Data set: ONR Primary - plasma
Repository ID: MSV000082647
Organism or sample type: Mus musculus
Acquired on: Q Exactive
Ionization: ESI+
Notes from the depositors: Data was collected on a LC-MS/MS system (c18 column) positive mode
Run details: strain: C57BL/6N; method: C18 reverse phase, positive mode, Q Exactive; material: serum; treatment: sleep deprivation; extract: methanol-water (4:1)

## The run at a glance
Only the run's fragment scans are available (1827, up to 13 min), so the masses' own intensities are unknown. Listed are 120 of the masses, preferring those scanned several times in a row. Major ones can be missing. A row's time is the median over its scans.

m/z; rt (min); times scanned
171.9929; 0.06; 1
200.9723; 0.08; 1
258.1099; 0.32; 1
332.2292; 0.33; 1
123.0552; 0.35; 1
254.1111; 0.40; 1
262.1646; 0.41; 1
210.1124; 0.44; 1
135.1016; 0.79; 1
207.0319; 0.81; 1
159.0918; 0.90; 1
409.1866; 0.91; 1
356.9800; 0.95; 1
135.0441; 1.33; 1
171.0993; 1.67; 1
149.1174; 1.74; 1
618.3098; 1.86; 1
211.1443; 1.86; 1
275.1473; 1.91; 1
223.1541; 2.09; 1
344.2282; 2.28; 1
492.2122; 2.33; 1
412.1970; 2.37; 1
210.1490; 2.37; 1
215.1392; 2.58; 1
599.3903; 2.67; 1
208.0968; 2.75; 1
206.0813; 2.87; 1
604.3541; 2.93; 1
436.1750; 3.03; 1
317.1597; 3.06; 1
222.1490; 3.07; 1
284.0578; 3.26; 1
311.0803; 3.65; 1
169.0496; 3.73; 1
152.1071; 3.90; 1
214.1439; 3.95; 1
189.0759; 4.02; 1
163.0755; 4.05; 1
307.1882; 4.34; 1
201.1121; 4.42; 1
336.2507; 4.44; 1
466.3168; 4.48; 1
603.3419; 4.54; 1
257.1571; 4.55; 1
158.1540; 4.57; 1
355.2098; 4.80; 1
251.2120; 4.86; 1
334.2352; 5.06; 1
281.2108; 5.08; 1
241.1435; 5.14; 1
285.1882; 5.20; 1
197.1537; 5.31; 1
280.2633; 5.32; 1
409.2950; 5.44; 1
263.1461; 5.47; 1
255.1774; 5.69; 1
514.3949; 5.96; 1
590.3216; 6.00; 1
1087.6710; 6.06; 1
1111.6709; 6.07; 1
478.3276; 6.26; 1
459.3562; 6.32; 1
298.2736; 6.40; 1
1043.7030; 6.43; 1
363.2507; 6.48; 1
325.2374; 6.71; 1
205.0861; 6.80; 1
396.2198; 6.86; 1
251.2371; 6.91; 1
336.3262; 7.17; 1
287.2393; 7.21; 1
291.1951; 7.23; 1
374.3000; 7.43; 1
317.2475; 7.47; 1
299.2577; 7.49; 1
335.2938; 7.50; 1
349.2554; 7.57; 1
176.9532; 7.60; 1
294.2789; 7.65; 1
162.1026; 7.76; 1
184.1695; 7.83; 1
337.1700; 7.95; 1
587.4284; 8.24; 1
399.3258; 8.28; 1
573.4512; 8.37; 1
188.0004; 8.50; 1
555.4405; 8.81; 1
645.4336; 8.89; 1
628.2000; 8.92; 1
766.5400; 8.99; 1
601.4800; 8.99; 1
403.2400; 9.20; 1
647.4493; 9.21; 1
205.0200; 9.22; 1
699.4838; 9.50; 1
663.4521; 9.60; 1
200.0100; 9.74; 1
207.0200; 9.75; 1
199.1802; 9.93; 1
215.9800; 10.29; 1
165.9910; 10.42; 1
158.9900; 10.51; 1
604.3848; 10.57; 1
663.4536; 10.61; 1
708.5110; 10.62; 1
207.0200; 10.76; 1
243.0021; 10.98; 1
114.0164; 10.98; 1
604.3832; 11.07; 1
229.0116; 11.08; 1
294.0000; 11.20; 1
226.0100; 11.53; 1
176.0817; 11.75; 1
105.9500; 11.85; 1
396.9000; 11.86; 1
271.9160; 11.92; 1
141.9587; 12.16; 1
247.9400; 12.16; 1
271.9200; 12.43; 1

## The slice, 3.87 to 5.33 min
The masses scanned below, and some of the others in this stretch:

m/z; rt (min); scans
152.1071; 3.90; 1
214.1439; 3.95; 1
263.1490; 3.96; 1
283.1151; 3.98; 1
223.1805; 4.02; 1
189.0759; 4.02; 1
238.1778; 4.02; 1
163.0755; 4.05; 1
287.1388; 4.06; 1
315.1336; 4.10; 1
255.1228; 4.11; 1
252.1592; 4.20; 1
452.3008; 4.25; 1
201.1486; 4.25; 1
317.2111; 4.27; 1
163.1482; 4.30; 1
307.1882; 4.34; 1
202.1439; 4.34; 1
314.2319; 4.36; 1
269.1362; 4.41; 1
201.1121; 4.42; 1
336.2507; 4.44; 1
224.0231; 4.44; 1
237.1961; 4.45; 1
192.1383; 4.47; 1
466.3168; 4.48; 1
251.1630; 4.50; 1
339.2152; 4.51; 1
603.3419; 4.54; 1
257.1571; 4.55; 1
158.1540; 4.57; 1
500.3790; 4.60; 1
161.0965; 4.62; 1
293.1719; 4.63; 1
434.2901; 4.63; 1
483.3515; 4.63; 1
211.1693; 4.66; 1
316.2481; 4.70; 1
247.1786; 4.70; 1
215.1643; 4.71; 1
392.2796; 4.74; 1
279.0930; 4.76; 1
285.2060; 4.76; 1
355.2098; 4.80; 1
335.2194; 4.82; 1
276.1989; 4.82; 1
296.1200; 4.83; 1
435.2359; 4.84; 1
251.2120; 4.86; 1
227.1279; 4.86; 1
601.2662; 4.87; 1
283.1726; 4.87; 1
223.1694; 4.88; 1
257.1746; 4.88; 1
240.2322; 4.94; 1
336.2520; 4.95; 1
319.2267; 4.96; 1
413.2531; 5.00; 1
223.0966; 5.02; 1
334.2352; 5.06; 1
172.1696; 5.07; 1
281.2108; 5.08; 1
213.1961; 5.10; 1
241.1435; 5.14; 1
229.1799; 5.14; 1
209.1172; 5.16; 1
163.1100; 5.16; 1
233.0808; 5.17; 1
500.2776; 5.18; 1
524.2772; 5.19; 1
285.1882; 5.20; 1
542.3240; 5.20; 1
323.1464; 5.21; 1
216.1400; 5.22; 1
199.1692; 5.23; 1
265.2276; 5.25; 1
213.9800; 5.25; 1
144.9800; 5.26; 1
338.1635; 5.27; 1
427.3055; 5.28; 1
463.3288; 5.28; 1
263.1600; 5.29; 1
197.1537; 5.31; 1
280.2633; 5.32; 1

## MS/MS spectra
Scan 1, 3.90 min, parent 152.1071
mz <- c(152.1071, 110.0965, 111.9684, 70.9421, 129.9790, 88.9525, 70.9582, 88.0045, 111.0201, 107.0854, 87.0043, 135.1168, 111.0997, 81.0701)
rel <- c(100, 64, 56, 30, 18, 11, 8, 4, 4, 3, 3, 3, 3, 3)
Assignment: Best ion formula, uncertain: C9H14NO+. This ion alone may not settle the call.

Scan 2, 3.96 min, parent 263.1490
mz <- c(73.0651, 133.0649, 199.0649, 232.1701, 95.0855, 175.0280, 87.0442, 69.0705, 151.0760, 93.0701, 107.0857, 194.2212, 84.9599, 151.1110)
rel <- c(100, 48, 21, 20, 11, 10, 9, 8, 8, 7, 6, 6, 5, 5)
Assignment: Best ion formula, uncertain: C12H23O6+.
Peaks:
  69.0705 = C5H9+
  73.0651 = C4H9O+
  87.0442 = C4H7O2+
  93.0701 = C7H9+
  95.0855 = C7H11+
  107.0857 = C8H11+
  133.0649 = C9H9O+
  151.0760 = C9H11O2+
  151.1110 = C10H15O+

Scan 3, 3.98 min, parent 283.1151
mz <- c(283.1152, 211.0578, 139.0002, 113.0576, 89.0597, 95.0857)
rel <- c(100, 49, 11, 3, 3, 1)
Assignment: Ion C12H20NaO6+, likely [M+Na]+ of C12H20O6; structure open.
Peaks:
  89.0597 = C4H9O2+
  113.0576 = C4H10NaO2+
  139.0002 = C4H4NaO4+
  211.0578 = C8H12NaO5+ loss of C4H8O
  283.1152 = C12H20NaO6+ (precursor)

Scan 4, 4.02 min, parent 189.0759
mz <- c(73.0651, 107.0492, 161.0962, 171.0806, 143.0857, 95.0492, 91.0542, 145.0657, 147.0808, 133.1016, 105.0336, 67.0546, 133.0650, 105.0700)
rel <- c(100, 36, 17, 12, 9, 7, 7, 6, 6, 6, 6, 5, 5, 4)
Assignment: Best ion formula, uncertain: C8H13O5+.
Possible structures for C8H12O5 [M+H]+ (probability):
  OC=COC=COC=COCCO: 0.19
  not listed: 0.81
Peaks:
  67.0546 = C5H7+
  73.0651 = C4H9O+
  91.0542 = C7H7+
  95.0492 = C6H7O+ loss of C2H6O4
  105.0336 = C7H5O+
  107.0492 = C7H7O+

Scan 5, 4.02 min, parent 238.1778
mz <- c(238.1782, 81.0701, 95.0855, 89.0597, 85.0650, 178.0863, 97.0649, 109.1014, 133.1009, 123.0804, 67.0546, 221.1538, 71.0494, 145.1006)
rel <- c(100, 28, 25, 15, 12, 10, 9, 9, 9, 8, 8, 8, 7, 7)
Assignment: Composition C12H25NNaO2+; not identified further. This ion alone may not settle the call.
Peaks:
  67.0546 = C5H7+
  71.0494 = C4H7O+
  81.0701 = C6H9+
  85.0650 = C5H9O+
  95.0855 = C7H11+
  97.0649 = C6H9O+
  109.1014 = C8H13+
  123.0804 = C8H11O+
  133.1009 = C10H13+
  238.1782 = C12H25NNaO2+ (precursor)

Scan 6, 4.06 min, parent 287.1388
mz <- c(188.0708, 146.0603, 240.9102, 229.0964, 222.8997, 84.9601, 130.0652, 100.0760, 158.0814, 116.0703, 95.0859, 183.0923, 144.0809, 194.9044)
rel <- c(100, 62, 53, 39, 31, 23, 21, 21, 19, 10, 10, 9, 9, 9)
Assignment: Ion C16H19N2O3+, likely [M+H]+ of C16H18N2O3; structure open.
Possible structures for C16H18N2O3 [M+H]+ (probability):
  CC(=O)C=C(C)NC(Cc1c[nH]c2ccccc12)C(=O)O: 0.49
  not listed: 0.51
Peaks:
  95.0859 = C7H11+
  100.0760 = C5H10NO+
  116.0703 = C5H10NO2+
  130.0652 = C9H8N+
  144.0809 = C10H10N+
  146.0603 = C9H8NO+
  158.0814 = C7H12NO3+
  183.0923 = C12H11N2+
  188.0708 = C11H10NO2+ loss of C5H9NO
  229.0964 = C13H13N2O2+ loss of C3H6O

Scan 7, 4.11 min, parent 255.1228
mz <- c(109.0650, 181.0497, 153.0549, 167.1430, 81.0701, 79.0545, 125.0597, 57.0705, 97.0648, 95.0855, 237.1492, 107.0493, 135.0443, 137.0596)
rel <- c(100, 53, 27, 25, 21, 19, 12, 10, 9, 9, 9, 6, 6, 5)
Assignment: Composition C13H19O5+; not identified further.
Peaks:
  57.0705 = C4H9+
  79.0545 = C6H7+
  81.0701 = C6H9+
  95.0855 = C7H11+
  97.0648 = C6H9O+
  107.0493 = C7H7O+
  109.0650 = C7H9O+
  125.0597 = C7H9O2+
  135.0443 = C8H7O2+
  137.0596 = C8H9O2+
  153.0549 = C8H9O3+
  167.1430 = C11H19O+ loss of C2O4
  181.0497 = C9H9O4+ loss of C4H10O

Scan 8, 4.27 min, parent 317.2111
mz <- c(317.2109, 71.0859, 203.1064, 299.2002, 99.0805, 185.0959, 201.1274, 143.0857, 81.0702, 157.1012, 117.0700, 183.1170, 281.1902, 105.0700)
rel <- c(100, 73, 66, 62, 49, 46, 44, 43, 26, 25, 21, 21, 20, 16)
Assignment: Composition C20H29O3+; not identified further.
Peaks:
  71.0859 = C5H11+
  81.0702 = C6H9+
  99.0805 = C6H11O+
  105.0700 = C8H9+
  117.0700 = C9H9+
  143.0857 = C11H11+
  157.1012 = C12H13+
  183.1170 = C14H15+
  185.0959 = C13H13O+
  201.1274 = C14H17O+
  203.1064 = C13H15O2+
  281.1902 = C20H25O+ loss of 2 H2O
  299.2002 = C20H27O2+ loss of H2O
  317.2109 = C20H29O3+ (precursor)

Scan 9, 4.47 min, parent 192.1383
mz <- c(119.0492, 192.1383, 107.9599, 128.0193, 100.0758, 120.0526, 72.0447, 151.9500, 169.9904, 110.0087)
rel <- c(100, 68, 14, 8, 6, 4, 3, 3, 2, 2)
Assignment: Composition C12H18NO+; not identified further. Class: Benzene and substituted derivatives.
Peaks:
  100.0758 = C5H10NO+ loss of C7H8
  119.0492 = C8H7O+ loss of C4H11N
  192.1383 = C12H18NO+ (precursor)

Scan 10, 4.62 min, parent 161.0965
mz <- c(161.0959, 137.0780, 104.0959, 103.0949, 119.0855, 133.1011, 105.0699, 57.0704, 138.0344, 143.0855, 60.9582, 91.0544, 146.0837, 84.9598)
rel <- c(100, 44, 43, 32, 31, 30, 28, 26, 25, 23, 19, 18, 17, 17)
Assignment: Best ion formula, uncertain: C11H13O+.

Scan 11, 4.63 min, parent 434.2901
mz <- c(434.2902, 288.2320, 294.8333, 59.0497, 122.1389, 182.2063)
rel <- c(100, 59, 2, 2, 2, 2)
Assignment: Composition C25H40NO5+; not identified further.
Peaks:
  288.2320 = C19H30NO+
  434.2902 = C25H40NO5+ (precursor)

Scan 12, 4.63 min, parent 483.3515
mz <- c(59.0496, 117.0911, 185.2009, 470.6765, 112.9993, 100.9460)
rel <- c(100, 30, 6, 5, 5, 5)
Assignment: Likely PPG (8), CC(O)COC(C)COC(C)COC(C)COC(C)COC(C)COC(C)COC(C)CO (C24H50O9, [M+H]+). Class: Organooxygen compounds.
Possible structures for C24H50O9 [M+H]+ (probability):
  PPG (8), CC(O)COC(C)COC(C)COC(C)COC(C)COC(C)COC(C)COC(C)CO: 0.75
  not listed: 0.25
Peaks:
  59.0496 = C3H7O+
  117.0911 = C6H13O2+

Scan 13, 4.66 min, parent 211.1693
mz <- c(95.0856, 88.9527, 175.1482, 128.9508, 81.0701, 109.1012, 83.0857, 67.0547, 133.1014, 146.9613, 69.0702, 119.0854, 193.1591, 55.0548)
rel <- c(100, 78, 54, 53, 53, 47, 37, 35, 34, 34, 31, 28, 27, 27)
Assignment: Composition C13H23O2+; not identified further.
Peaks:
  55.0548 = C4H7+
  67.0547 = C5H7+
  69.0702 = C5H9+
  81.0701 = C6H9+
  83.0857 = C6H11+
  95.0856 = C7H11+
  109.1012 = C8H13+
  133.1014 = C10H13+
  175.1482 = C13H19+ loss of 2 H2O
  193.1591 = C13H21O+ loss of H2O

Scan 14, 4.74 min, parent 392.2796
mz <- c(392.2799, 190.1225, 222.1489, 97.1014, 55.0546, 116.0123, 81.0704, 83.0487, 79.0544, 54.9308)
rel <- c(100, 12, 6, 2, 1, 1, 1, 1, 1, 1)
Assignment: Best ion formula, uncertain: C23H38NO4+.
Peaks:
  55.0546 = C4H7+
  79.0544 = C6H7+
  81.0704 = C6H9+
  83.0487 = C5H7O+
  97.1014 = C7H13+
  190.1225 = C12H16NO+
  222.1489 = C13H20NO2+
  392.2799 = C23H38NO4+ (precursor)

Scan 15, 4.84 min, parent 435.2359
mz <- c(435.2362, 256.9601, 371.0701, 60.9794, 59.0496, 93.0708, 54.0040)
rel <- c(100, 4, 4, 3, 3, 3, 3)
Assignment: Best ion formula, uncertain: C22H36NaO7+. This ion alone may not settle the call.

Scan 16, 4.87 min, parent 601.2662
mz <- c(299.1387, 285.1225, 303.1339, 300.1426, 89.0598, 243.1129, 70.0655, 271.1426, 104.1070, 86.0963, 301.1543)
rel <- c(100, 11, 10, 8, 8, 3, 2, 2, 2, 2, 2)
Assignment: Composition C33H37N4O7+; not identified further. Class: Tetrapyrroles and derivatives.
Peaks:
  285.1225 = C16H17N2O3+
  299.1387 = C17H19N2O3+
  303.1339 = C16H19N2O4+

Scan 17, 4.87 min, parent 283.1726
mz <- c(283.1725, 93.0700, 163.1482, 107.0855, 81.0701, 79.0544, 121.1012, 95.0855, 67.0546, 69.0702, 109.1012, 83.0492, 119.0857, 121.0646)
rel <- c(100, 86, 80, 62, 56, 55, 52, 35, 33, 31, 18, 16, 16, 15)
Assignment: Composition C16H27O2S+; not identified further. This ion alone may not settle the call.
Peaks:
  67.0546 = C5H7+
  69.0702 = C5H9+
  79.0544 = C6H7+
  81.0701 = C6H9+
  83.0492 = C5H7O+
  93.0700 = C7H9+
  95.0855 = C7H11+
  107.0855 = C8H11+
  109.1012 = C8H13+
  119.0857 = C9H11+
  121.0646 = C8H9O+
  121.1012 = C9H13+
  163.1482 = C12H19+
  283.1725 = C16H27O2S+ (precursor)

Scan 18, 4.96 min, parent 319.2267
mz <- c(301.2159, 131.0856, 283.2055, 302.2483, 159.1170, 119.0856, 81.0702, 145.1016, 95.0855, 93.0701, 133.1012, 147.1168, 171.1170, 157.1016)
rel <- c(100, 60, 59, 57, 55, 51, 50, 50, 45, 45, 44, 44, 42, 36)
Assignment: Composition C20H31O3+; not identified further.
Peaks:
  81.0702 = C6H9+
  93.0701 = C7H9+
  95.0855 = C7H11+
  119.0856 = C9H11+
  131.0856 = C10H11+
  133.1012 = C10H13+
  145.1016 = C11H13+
  147.1168 = C11H15+
  157.1016 = C12H13+
  159.1170 = C12H15+
  171.1170 = C13H15+
  283.2055 = C20H27O+ loss of 2 H2O
  301.2159 = C20H29O2+ loss of H2O

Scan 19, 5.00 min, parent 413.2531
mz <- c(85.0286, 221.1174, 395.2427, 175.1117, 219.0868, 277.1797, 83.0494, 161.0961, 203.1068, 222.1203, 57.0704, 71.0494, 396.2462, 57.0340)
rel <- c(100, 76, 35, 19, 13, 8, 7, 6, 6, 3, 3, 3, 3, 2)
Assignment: Best ion formula, uncertain: C22H37O7+.
Peaks:
  83.0494 = C5H7O+
  85.0286 = C4H5O2+
  161.0961 = C11H13O+
  175.1117 = C12H15O+
  203.1068 = C13H15O2+
  219.0868 = C9H15O6+
  221.1174 = C13H17O3+
  277.1797 = C17H25O3+
  395.2427 = C22H35O6+ loss of H2O

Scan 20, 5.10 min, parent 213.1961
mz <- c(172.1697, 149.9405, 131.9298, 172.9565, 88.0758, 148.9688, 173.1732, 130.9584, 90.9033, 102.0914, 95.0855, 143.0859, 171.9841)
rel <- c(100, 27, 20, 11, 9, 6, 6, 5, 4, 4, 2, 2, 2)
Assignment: Composition C12H25N2O+; not identified further. This ion alone may not settle the call.
Peaks:
  88.0758 = C4H10NO+
  102.0914 = C5H12NO+
  172.1697 = C10H22NO+ loss of C2H3N

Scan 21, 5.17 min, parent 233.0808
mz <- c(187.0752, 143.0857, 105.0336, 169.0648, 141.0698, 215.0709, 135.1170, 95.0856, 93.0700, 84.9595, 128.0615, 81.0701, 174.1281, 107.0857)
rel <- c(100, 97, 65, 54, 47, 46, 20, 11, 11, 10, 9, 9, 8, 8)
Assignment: Ion C13H13O4+, likely [M+H]+ of C13H12O4; structure open.
Possible structures for C13H12O4 [M+H]+ (probability):
  4-benzylidene-3-methylpent-2-enedioic acid, CC(=CC(=O)O)C(=Cc1ccccc1)C(=O)O: 0.06
  O=C(O)C1CC(C(=O)O)C2c3ccccc3C12: 0.05
  O=C1OCC2C1Cc1ccccc1C2C(=O)O: 0.05
  O=C(O)C1C2CC(c3ccccc32)C1C(=O)O: 0.04
  not listed: 0.80
Peaks:
  81.0701 = C6H9+
  93.0700 = C7H9+
  105.0336 = C7H5O+
  141.0698 = C11H9+ loss of C2H4O4
  143.0857 = C11H11+ loss of C2H2O4
  169.0648 = C12H9O+ loss of CH2O2 + H2O
  187.0752 = C12H11O2+ loss of CH2O2
  215.0709 = C13H11O3+ loss of H2O

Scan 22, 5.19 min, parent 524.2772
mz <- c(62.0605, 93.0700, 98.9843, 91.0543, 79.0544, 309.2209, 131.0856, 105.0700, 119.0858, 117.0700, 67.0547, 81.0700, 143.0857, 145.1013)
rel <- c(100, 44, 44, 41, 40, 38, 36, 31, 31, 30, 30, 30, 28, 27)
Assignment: Formula only (level 4): C27H42NO7P, [M+H]+.
Peaks:
  62.0605 = C2H8NO+
  67.0547 = C5H7+
  79.0544 = C6H7+
  81.0700 = C6H9+
  91.0543 = C7H7+
  93.0700 = C7H9+
  98.9843 = H4O4P+
  105.0700 = C8H9+
  117.0700 = C9H9+
  119.0858 = C9H11+
  131.0856 = C10H11+
  143.0857 = C11H11+
  145.1013 = C11H13+
  309.2209 = C22H29O+

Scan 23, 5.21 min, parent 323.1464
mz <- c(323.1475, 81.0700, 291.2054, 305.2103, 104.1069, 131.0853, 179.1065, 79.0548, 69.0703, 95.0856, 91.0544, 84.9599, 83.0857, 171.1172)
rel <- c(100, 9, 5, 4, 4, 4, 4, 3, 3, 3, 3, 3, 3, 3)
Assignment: Best ion formula, uncertain: C15H24NaO6+. This scan alone may not settle the call.
Peaks:
  69.0703 = C5H9+
  79.0548 = C6H7+
  81.0700 = C6H9+
  83.0857 = C6H11+
  91.0544 = C7H7+
  95.0856 = C7H11+
  131.0853 = C10H11+
  171.1172 = C13H15+
  179.1065 = C11H15O2+
  323.1475 = C15H24NaO6+ (precursor)

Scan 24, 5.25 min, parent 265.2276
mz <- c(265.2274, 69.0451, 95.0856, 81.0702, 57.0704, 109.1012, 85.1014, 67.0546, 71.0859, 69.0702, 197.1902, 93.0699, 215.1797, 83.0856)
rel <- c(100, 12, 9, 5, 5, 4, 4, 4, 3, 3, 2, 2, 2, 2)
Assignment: Ion C16H29N2O+, likely [M+H]+ of C16H28N2O; structure open.
Possible structures for C16H28N2O [M+H]+ (probability):
  CCCCCCCCCCC(=O)CCn1ccnc1 (in silico): 0.09
  1-imidazol-1-yltridecan-1-one, CCCCCCCCCCCCC(=O)n1ccnc1: 0.09
  not listed: 0.82
Peaks:
  57.0704 = C4H9+
  67.0546 = C5H7+
  69.0451 = C3H5N2+
  69.0702 = C5H9+
  71.0859 = C5H11+
  81.0702 = C6H9+
  83.0856 = C6H11+
  85.1014 = C6H13+
  93.0699 = C7H9+
  95.0856 = C7H11+
  109.1012 = C8H13+
  197.1902 = C13H25O+ loss of C3H4N2
  265.2274 = C16H29N2O+ (precursor)

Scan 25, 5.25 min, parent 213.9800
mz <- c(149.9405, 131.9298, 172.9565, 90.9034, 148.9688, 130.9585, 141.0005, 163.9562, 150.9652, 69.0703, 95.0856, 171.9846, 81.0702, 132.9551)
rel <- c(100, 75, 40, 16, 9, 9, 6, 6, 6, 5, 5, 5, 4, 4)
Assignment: Likely inorganic or metal-containing ion. This scan alone may not settle the call.

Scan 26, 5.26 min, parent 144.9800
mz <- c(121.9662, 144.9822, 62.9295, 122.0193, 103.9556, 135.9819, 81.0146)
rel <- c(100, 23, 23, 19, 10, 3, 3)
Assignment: Likely inorganic or metal-containing ion.

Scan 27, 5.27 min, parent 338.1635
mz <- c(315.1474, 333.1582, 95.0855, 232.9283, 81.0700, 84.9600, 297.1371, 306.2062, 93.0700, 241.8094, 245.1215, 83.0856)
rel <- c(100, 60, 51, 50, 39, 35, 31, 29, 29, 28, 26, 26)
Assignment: Best ion formula, uncertain: C14H28NO6S+. The call may need more than this one scan.

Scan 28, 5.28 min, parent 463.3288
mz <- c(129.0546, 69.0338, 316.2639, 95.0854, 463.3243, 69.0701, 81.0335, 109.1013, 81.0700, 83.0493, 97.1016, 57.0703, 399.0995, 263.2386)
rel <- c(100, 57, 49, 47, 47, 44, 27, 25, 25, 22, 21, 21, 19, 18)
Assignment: Best ion formula, uncertain: C24H47O8+. This scan alone may not settle the call.
Peaks:
  57.0703 = C4H9+
  69.0338 = C4H5O+
  69.0701 = C5H9+
  81.0335 = C5H5O+
  81.0700 = C6H9+
  83.0493 = C5H7O+
  95.0854 = C7H11+
  97.1016 = C7H13+
  109.1013 = C8H13+
  129.0546 = C6H9O3+
  463.3243 = C24H47O8+ (precursor)

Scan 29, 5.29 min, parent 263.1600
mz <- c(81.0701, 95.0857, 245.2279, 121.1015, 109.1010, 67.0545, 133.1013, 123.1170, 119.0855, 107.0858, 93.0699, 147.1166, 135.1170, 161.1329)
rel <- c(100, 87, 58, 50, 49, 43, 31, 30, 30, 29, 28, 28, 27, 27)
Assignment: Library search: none. No formula scored well. By mass alone: 161.1329 C12H17+, 135.1170 C10H15+, 123.1170 C9H15+, 109.1010 C8H13+, 95.0857 C7H11+, 93.0699 C7H9+, 81.0701 C6H9+, 67.0545 C5H7+.

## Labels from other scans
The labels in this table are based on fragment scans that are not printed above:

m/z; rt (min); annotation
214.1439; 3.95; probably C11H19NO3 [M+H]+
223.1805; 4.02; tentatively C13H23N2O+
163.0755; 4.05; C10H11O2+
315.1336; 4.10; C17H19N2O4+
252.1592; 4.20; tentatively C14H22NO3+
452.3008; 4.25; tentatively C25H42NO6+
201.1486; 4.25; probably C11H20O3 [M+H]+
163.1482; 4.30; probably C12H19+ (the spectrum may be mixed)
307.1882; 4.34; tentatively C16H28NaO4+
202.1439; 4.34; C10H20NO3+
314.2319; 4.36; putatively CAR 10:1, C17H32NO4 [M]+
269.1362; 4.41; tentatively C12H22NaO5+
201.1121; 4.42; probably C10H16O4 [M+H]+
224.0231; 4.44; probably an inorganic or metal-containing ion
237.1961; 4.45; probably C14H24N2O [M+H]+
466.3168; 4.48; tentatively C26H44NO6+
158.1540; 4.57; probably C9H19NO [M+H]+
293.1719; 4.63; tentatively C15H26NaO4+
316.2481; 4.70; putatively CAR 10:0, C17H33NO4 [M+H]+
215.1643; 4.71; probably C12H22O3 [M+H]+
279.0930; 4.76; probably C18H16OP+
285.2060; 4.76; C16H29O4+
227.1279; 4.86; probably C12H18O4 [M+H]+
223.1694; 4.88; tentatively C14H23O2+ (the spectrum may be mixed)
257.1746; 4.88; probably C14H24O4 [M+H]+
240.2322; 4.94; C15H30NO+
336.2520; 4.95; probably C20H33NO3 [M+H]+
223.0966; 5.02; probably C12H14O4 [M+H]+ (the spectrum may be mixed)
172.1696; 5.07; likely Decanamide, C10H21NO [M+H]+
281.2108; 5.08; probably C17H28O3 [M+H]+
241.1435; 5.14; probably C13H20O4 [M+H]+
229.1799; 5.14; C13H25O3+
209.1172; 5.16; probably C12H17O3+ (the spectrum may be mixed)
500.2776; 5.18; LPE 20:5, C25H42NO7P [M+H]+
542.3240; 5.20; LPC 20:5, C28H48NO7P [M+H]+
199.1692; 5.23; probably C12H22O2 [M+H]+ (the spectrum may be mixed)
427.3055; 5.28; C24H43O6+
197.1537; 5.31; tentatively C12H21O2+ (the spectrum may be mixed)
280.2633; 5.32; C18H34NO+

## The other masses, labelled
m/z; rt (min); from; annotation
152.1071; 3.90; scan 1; tentatively C9H14NO+
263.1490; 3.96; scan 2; tentatively C12H23O6+
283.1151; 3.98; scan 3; probably C12H20O6 [M+Na]+
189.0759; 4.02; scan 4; tentatively C8H13O5+
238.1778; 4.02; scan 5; probably C12H25NNaO2+
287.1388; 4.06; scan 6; probably C16H18N2O3 [M+H]+
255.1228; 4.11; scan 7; C13H19O5+
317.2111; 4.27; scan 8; C20H29O3+
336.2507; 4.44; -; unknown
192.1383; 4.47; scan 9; C12H18NO+
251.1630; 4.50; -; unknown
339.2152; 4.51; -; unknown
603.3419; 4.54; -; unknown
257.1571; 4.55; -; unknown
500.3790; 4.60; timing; probably [M+NH4]+ of the molecule that gives 483.3515 (likely PPG (8)), usually a lab contaminant
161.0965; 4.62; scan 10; tentatively C11H13O+
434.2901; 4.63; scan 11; C25H40NO5+
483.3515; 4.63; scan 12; likely PPG (8), C24H50O9 [M+H]+, usually a lab contaminant
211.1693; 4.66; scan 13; C13H23O2+
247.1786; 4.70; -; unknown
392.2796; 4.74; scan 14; tentatively C23H38NO4+
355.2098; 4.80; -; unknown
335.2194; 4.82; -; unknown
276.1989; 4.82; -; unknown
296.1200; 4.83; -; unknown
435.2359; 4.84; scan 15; tentatively C22H36NaO7+
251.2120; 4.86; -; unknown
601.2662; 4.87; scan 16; C33H37N4O7+
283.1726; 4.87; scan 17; probably C16H27O2S+
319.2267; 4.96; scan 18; C20H31O3+
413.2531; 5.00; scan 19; tentatively C22H37O7+
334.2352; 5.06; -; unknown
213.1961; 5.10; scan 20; probably C12H25N2O+
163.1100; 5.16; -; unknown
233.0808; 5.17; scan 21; probably C13H12O4 [M+H]+
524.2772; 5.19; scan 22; probably C27H42NO7P [M+H]+
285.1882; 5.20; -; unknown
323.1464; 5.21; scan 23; tentatively C15H24NaO6+
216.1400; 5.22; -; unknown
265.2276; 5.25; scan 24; probably C16H28N2O [M+H]+
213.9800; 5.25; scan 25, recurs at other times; probably an inorganic or metal-containing ion (perhaps background, or a peak's tail)
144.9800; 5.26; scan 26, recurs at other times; probably an inorganic or metal-containing ion (perhaps background, or a peak's tail)
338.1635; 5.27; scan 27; tentatively C14H28NO6S+
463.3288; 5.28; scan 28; tentatively C24H47O8+
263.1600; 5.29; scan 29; unknown

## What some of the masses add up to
- At 4.63 min, 2 masses probably come from one molecule, likely PPG (8) (C24H50O9), usually a lab contaminant: 483.3515 [M+H]+ and 500.3790 [M+NH4]+.